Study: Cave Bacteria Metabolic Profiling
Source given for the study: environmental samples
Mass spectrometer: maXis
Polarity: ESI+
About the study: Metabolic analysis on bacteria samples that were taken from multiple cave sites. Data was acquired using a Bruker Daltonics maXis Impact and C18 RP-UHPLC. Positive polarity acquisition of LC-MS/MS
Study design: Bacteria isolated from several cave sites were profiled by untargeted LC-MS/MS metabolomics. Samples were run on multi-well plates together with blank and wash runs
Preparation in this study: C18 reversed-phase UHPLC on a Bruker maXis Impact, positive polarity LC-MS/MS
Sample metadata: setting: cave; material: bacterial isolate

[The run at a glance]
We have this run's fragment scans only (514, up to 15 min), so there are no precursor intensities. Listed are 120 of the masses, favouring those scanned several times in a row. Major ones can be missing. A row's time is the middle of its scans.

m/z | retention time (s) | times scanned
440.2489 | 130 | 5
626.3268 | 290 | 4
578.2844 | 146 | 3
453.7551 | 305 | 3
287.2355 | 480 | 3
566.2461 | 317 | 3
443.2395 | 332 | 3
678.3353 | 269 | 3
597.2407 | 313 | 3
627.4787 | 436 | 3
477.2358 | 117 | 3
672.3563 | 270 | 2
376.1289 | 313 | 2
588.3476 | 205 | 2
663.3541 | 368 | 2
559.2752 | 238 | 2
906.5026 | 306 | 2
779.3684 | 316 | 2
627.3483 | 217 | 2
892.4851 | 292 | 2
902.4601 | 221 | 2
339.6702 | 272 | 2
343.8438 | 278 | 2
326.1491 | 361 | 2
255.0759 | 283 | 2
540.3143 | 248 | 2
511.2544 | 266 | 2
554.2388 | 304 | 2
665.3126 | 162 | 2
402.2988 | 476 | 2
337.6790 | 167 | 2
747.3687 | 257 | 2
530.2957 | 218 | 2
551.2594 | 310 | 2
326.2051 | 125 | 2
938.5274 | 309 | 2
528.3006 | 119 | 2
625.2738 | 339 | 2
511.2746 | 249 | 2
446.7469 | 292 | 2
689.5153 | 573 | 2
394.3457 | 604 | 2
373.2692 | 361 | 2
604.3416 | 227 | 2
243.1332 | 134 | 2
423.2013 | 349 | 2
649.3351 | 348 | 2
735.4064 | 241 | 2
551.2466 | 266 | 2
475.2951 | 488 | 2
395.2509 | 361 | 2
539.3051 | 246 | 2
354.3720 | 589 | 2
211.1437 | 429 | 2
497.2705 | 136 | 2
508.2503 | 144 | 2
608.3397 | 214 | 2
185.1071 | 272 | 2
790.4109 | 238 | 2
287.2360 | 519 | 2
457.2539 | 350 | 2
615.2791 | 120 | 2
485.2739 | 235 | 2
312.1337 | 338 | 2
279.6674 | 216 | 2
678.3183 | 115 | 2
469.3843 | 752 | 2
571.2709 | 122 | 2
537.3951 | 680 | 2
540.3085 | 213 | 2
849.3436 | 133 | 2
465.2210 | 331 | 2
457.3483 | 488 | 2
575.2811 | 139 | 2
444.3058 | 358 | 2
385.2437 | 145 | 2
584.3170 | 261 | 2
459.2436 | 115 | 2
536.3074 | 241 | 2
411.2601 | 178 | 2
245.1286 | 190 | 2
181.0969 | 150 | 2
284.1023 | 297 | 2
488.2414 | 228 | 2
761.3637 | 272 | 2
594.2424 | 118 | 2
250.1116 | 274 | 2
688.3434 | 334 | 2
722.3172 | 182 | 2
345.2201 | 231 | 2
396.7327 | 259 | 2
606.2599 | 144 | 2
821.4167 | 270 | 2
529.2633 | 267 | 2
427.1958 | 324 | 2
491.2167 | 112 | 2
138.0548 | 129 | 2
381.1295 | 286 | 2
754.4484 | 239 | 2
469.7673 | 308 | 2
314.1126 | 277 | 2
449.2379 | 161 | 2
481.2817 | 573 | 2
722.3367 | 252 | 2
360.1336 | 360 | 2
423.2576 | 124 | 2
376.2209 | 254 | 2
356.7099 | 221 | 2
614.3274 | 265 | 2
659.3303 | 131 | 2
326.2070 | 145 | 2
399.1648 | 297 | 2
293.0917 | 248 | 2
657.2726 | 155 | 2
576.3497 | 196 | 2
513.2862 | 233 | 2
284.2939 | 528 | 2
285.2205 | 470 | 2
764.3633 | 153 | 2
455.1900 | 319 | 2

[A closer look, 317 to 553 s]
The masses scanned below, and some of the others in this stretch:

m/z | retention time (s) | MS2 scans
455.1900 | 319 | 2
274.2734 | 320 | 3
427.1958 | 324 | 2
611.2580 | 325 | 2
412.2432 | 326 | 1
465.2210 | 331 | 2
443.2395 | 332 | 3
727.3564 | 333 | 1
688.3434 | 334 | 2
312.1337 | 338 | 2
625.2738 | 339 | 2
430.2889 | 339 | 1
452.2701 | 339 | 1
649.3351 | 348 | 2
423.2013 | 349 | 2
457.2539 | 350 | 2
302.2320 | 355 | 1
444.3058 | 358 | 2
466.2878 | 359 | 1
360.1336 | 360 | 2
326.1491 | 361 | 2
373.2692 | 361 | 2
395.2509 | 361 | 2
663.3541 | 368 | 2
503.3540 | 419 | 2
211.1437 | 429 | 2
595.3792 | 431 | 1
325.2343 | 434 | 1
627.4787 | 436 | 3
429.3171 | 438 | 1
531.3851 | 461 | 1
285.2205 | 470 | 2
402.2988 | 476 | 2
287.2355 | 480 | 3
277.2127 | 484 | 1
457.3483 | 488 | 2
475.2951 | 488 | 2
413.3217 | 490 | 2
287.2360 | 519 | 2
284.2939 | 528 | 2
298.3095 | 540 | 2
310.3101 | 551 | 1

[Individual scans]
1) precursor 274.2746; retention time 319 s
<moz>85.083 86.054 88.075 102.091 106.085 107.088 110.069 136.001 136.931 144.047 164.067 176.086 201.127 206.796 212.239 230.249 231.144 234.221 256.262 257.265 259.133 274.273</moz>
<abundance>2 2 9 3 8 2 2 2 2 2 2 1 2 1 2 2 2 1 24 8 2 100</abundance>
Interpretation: Tentative composition C16H36NO2+.
Peak formulas, by exact mass: 274.273 = C16H36NO2+ precursor; 256.262 = C16H34NO+ loss of H2O; 230.249 = C14H32NO+ loss of C2H4O; 212.239 = C14H30N+ loss of C2H6O2; 106.085 = C4H12NO2+; 102.091 = C5H12NO+; 88.075 = C4H10NO+
Candidates, with the chance of each: Palmitic acid, CCCCCCCCCCCCCCCC(=O)O as [M+NH4]+, p=25%; Lauryldiethanolamine, CCCCCCCCCCCCN(CCO)CCO as [M+H]+, p=13%; something else, p=62%

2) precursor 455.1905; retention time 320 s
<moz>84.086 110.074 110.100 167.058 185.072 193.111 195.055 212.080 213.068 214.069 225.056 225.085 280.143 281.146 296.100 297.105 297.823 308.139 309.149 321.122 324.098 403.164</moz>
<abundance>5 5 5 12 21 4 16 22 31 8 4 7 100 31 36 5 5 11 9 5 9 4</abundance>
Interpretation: Tentative composition C23H27N4O6+.
Peak formulas, by exact mass: 403.164 = C19H23N4O6+ loss of C4H4; 324.098 = C17H14N3O4+; 309.149 = C20H21O3+; 308.139 = C18H18N3O2+; 280.143 = C17H18N3O+; 225.056 = C14H9O3+; 212.080 = C12H10N3O+; 195.055 = C12H7N2O+; 185.072 = C11H9N2O+

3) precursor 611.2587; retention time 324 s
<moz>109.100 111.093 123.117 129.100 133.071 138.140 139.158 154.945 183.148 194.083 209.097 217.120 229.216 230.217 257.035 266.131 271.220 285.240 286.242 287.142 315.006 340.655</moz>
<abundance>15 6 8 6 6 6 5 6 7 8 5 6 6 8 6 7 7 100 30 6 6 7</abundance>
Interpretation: Fragments with one fitting formula: 111.093 C6H11N2+.

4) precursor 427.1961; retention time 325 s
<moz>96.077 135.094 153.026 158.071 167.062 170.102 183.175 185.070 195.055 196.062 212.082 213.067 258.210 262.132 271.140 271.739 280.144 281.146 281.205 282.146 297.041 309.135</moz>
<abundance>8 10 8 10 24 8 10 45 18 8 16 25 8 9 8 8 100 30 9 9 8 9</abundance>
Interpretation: C22H27N4O5+; most likely C22H26N4O5 as [M+H]+. No structure assigned. Class: Carboxylic acids and derivatives. A better scan would help confirm this.
Peak formulas, by exact mass: 309.135 = C17H17N4O2+; 282.146 = C13H20N3O4+; 281.205 = C19H25N2+; 280.144 = C17H18N3O+; 271.140 = C11H19N4O4+; 213.067 = C12H9N2O2+; 212.082 = C12H10N3O+; 196.062 = C9H10NO4+; 195.055 = C12H7N2O+; 185.070 = C11H9N2O+; 167.062 = C11H7N2+; 158.071 = C9H8N3+
Candidates for C22H26N4O5 [M+H]+, with the chance of each: CC(C)CC(NC(=O)c1cc2c(cn1)[nH]c1ccccc12)C(=O)NC(C(=O)O)C(C)O, p=28%; CCC(C)C(NC(=O)c1cc2c(cn1)[nH]c1ccccc12)C(=O)NC(C(=O)O)C(C)O, p=24%; something else, p=48%

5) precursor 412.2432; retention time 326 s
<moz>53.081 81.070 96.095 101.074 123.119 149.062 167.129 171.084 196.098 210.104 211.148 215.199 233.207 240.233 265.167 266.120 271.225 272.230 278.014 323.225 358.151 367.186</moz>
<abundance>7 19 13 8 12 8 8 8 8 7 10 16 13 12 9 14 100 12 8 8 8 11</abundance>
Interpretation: Probably LPE 13:0, C18H38NO7P, as [M+H]+.
Peak formulas, by exact mass: 367.186 = C16H32O7P+ loss of C2H7N; 271.225 = C16H31O3+; 240.233 = C15H30NO+; 215.199 = C13H27O2+; 196.098 = C10H14NO3+; 123.119 = C9H15+; 81.070 = C6H9+

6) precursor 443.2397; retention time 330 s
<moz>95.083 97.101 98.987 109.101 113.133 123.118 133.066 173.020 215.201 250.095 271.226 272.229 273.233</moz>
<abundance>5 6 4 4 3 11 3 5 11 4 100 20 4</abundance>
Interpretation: Probably LPG 13:0, C19H39O9P, as [M+H]+.
Peak formulas, by exact mass: 271.226 = C16H31O3+; 215.201 = C13H27O2+; 173.020 = C3H10O6P+; 123.118 = C9H15+; 109.101 = C8H13+; 97.101 = C7H13+

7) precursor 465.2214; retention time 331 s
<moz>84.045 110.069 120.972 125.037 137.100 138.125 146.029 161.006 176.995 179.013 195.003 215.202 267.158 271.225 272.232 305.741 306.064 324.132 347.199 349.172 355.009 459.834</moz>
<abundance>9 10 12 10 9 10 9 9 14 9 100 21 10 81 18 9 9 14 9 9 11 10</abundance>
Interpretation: Comes out with scan 6, and together they fit one molecule, C19H39O9P, as [M+H]+ there and [M+Na]+ here. Tentatively the lipid LPG 13:0 (C19H39O9P, [M+Na]+). A better scan would help confirm this.
Peak formulas, by exact mass: 349.172 = C14H31NaO6P+; 271.225 = C16H31O3+; 267.158 = C13H24NaO4+; 215.202 = C13H27O2+; 161.006 = C3H6NaO6+

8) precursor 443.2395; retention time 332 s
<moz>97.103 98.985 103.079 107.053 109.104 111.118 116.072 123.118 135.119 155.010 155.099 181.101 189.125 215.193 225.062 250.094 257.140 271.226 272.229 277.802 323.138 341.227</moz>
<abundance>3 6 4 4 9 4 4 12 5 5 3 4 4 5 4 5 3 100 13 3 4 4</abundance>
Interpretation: Probably LPG 13:0, C19H39O9P, as [M+H]+.
Peak formulas, by exact mass: 271.226 = C16H31O3+; 155.010 = C3H8O5P+; 123.118 = C9H15+; 98.985 = H4O4P+

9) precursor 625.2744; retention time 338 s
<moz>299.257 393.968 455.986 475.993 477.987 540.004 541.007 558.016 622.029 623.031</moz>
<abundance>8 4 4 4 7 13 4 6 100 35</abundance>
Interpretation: Tentative composition C24H51O14P2+. A better scan would help confirm this. Some main peaks are unassigned, so the spectrum may be mixed.

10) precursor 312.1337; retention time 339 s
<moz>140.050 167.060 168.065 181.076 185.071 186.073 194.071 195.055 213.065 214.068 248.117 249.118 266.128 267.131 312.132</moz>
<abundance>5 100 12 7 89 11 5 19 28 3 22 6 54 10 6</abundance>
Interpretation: Tentatively CC(C)C(NC(=O)c1cc2c(cn1)[nH]c1ccccc12)C(=O)O (C17H17N3O3, [M+H]+).
Peak formulas, by exact mass: 312.132 = C17H18N3O3+ precursor; 266.128 = C16H16N3O+ loss of CH2O2; 248.117 = C16H14N3+ loss of CH2O2 + H2O; 213.065 = C12H9N2O2+ loss of C5H9NO; 195.055 = C12H7N2O+; 194.071 = C12H8N3+; 185.071 = C11H9N2O+; 181.076 = C12H9N2+; 167.060 = C11H7N2+; 140.050 = C10H6N+
Candidates for C17H17N3O3 [M+H]+, with the chance of each: CC(C)C(NC(=O)c1cc2c(cn1)[nH]c1ccccc12)C(=O)O, p=58%; CC(C)C(NC(=O)c1nccc2c1[nH]c1ccccc12)C(=O)O (in silico), p=5%; something else, p=37%

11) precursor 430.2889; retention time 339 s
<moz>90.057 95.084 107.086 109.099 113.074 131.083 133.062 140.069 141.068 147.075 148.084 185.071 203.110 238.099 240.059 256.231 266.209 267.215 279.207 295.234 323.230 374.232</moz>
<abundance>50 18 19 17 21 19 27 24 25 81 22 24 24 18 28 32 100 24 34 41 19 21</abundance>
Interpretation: C21H40N3O6+; most likely C21H39N3O6 as [M+H]+. No structure assigned. Class: Carboxylic acids and derivatives. A better scan would help confirm this.
Peak formulas, by exact mass: 374.232 = C17H32N3O6+ loss of C4H8; 279.207 = C16H27N2O2+; 185.071 = C11H9N2O+; 147.075 = C5H11N2O3+; 141.068 = C11H9+; 140.069 = C7H10NO2+; 133.062 = C4H9N2O3+; 131.083 = C5H11N2O2+; 107.086 = C8H11+; 95.084 = C7H11+; 90.057 = C3H8NO2+
Candidates for C21H39N3O6 [M+H]+, with the chance of each: CCCCCCCCCCCC(=O)NC(C(=O)NCC(=O)NC(C)C(=O)O)C(C)O (in silico), p=13%; something else, p=87%

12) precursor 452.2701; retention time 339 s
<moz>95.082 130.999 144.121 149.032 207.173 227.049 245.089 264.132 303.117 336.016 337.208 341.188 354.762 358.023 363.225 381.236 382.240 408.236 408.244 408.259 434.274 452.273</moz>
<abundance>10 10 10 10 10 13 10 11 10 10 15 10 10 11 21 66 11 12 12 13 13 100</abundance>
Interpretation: Elutes with scan 11, and together they fit one molecule, C21H39N3O6, as [M+H]+ there and [M+Na]+ here. So this ion is probably C21H39N3NaO6+.
Peak formulas, by exact mass: 452.273 = C21H39N3NaO6+ precursor; 408.244 = C19H35N3NaO5+ loss of C2H4O; 408.236 = C20H35NNaO6+ loss of CH4N2; 337.208 = C16H30N2NaO4+; 264.132 = C11H19N3NaO3+; 149.032 = C5H6N2NaO2+; 130.999 = C4H3O5+

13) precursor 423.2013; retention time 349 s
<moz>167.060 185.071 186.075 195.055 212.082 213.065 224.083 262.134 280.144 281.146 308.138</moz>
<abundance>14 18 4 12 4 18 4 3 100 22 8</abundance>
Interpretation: [M+H]+ of C23H26N4O4; a weak lead is CC(C)CC(NC(=O)c1cc2c(cn1)[nH]c1ccccc12)C(=O)N1CCCC1C(=O)O or something close to it. Class: Carboxylic acids and derivatives.
Peak formulas, by exact mass: 308.138 = C18H18N3O2+; 280.144 = C17H18N3O+; 213.065 = C12H9N2O2+; 212.082 = C12H10N3O+; 195.055 = C12H7N2O+; 185.071 = C11H9N2O+; 167.060 = C11H7N2+

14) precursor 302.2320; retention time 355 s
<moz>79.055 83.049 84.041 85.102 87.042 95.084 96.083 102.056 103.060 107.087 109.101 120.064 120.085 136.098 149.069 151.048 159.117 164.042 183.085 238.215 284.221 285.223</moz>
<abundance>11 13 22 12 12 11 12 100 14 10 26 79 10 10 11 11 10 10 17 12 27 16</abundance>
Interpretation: [M+H]+ of C16H31NO4; a weak lead is Thr-C12:0, CCCCCCCCCCCC(=O)NC(C(=O)O)C(C)O or something close to it. Class: Carboxylic acids and derivatives.
Peak formulas, by exact mass: 284.221 = C16H30NO3+ loss of H2O; 238.215 = C15H28NO+ loss of CH2O2 + H2O; 159.117 = C12H15+; 136.098 = C5H14NO3+; 120.064 = C4H10NO3+; 109.101 = C8H13+; 107.087 = C8H11+; 102.056 = C4H8NO2+; 95.084 = C7H11+; 85.102 = C6H13+; 83.049 = C5H7O+; 79.055 = C6H7+
Candidates for C16H31NO4 [M+H]+, with the chance of each: Thr-C12:0, CCCCCCCCCCCC(=O)NC(C(=O)O)C(C)O, p=19%; something else, p=81%

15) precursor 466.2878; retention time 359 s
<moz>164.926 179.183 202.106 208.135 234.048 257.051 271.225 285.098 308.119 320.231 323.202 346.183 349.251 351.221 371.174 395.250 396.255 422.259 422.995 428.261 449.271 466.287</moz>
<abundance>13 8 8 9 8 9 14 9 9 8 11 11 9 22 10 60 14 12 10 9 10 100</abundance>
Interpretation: C22H41N3NaO6+; most likely C22H41N3O6 as [M+Na]+. No structure assigned. A better scan would help confirm this.
Peak formulas, by exact mass: 466.287 = C22H41N3NaO6+ precursor; 422.259 = C20H37N3NaO5+ loss of C2H4O; 349.251 = C20H33N2O3+; 320.231 = C16H31N3NaO2+; 308.119 = C12H19N3NaO5+; 271.225 = C16H31O3+; 208.135 = C12H18NO2+

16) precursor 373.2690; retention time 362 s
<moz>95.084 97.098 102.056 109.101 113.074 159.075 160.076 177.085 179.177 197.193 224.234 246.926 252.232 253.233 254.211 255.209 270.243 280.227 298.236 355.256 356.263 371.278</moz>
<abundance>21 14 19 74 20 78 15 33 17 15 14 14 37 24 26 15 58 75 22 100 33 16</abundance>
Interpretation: Tentative composition C19H37N2O5+.
Peak formulas, by exact mass: 355.256 = C19H35N2O4+ loss of H2O; 298.236 = C17H32NO3+ loss of C2H5NO2; 280.227 = C17H30NO2+ loss of C2H7NO3; 270.243 = C16H32NO2+; 255.209 = C14H27N2O2+; 254.211 = C15H28NO2+; 252.232 = C16H30NO+; 159.075 = C6H11N2O3+; 109.101 = C8H13+; 102.056 = C4H8NO2+; 95.084 = C7H11+

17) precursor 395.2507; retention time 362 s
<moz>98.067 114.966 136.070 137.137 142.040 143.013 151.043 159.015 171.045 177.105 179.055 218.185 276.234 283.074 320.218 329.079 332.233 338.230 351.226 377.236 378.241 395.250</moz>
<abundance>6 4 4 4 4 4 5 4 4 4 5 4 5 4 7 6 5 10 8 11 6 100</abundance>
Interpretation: Tentative composition C19H36N2NaO5+. Another ion of the same compound would help confirm this.

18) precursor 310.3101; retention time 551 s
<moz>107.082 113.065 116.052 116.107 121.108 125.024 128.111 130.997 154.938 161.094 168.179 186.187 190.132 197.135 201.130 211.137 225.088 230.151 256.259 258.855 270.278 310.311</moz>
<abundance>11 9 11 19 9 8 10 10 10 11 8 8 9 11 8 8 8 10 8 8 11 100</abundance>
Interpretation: Tentative composition C20H40NO+.

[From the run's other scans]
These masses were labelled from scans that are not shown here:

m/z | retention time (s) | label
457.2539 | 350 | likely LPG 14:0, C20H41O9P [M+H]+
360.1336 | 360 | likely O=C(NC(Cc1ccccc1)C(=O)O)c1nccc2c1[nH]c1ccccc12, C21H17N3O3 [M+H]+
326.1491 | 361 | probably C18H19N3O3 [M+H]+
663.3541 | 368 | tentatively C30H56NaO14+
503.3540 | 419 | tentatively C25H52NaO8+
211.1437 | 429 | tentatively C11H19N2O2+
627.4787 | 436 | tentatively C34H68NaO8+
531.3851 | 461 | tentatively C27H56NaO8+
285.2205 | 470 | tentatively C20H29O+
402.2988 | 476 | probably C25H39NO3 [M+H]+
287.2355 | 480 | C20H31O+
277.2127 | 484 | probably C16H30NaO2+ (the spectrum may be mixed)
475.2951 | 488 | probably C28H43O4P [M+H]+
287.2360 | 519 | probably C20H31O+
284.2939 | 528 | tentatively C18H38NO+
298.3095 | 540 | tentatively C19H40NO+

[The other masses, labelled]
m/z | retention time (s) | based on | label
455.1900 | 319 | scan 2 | tentatively C23H27N4O6+
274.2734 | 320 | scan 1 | tentatively C16H36NO2+
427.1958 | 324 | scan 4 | probably C22H26N4O5 [M+H]+
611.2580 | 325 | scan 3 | unknown
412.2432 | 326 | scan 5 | likely LPE 13:0, C18H38NO7P [M+H]+, often an added standard
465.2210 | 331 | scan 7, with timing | probably [M+Na]+ of the molecule that gives 443.2395 (likely LPG 13:0), often an added standard
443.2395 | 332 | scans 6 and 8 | likely LPG 13:0, C19H39O9P [M+H]+, often an added standard
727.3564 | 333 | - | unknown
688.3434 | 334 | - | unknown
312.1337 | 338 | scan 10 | tentatively CC(C)C(NC(=O)c1cc2c(cn1)[nH]c1ccccc12)C(=O)O, C17H17N3O3 [M+H]+
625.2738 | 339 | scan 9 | tentatively C24H51O14P2+ (the spectrum may be mixed)
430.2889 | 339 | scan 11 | probably C21H39N3O6 [M+H]+
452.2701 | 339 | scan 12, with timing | probably [M+Na]+ of the molecule that gives 430.2889 (C21H39N3O6)
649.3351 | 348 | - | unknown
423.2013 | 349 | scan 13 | tentatively CC(C)CC(NC(=O)c1cc2c(cn1)[nH]c1ccccc12)C(=O)N1CCCC1C(=O)O or an isomer, C23H26N4O4 [M+H]+
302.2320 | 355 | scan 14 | tentatively Thr-C12:0 or an isomer, C16H31NO4 [M+H]+
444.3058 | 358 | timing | probably [M+H]+ of the molecule that gives 466.2878 (C22H41N3O6)
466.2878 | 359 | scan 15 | probably C22H41N3O6 [M+Na]+
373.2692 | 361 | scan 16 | tentatively C19H37N2O5+
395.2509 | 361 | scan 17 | tentatively C19H36N2NaO5+
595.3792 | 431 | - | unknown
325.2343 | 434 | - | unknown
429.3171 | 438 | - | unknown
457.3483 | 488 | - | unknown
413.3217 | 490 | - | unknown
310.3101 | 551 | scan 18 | tentatively C20H40NO+

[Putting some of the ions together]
- At 332 s, 2 masses probably come from one molecule, likely LPG 13:0 (C19H39O9P), often an added standard: 443.2395 [M+H]+ and 465.2210 [M+Na]+.
- At 339 s, 2 masses probably come from one molecule, C21H39N3O6: 430.2889 [M+H]+ and 452.2701 [M+Na]+.
- At 359 s, 2 masses probably come from one molecule, C22H41N3O6: 466.2878 [M+Na]+ and 444.3058 [M+H]+.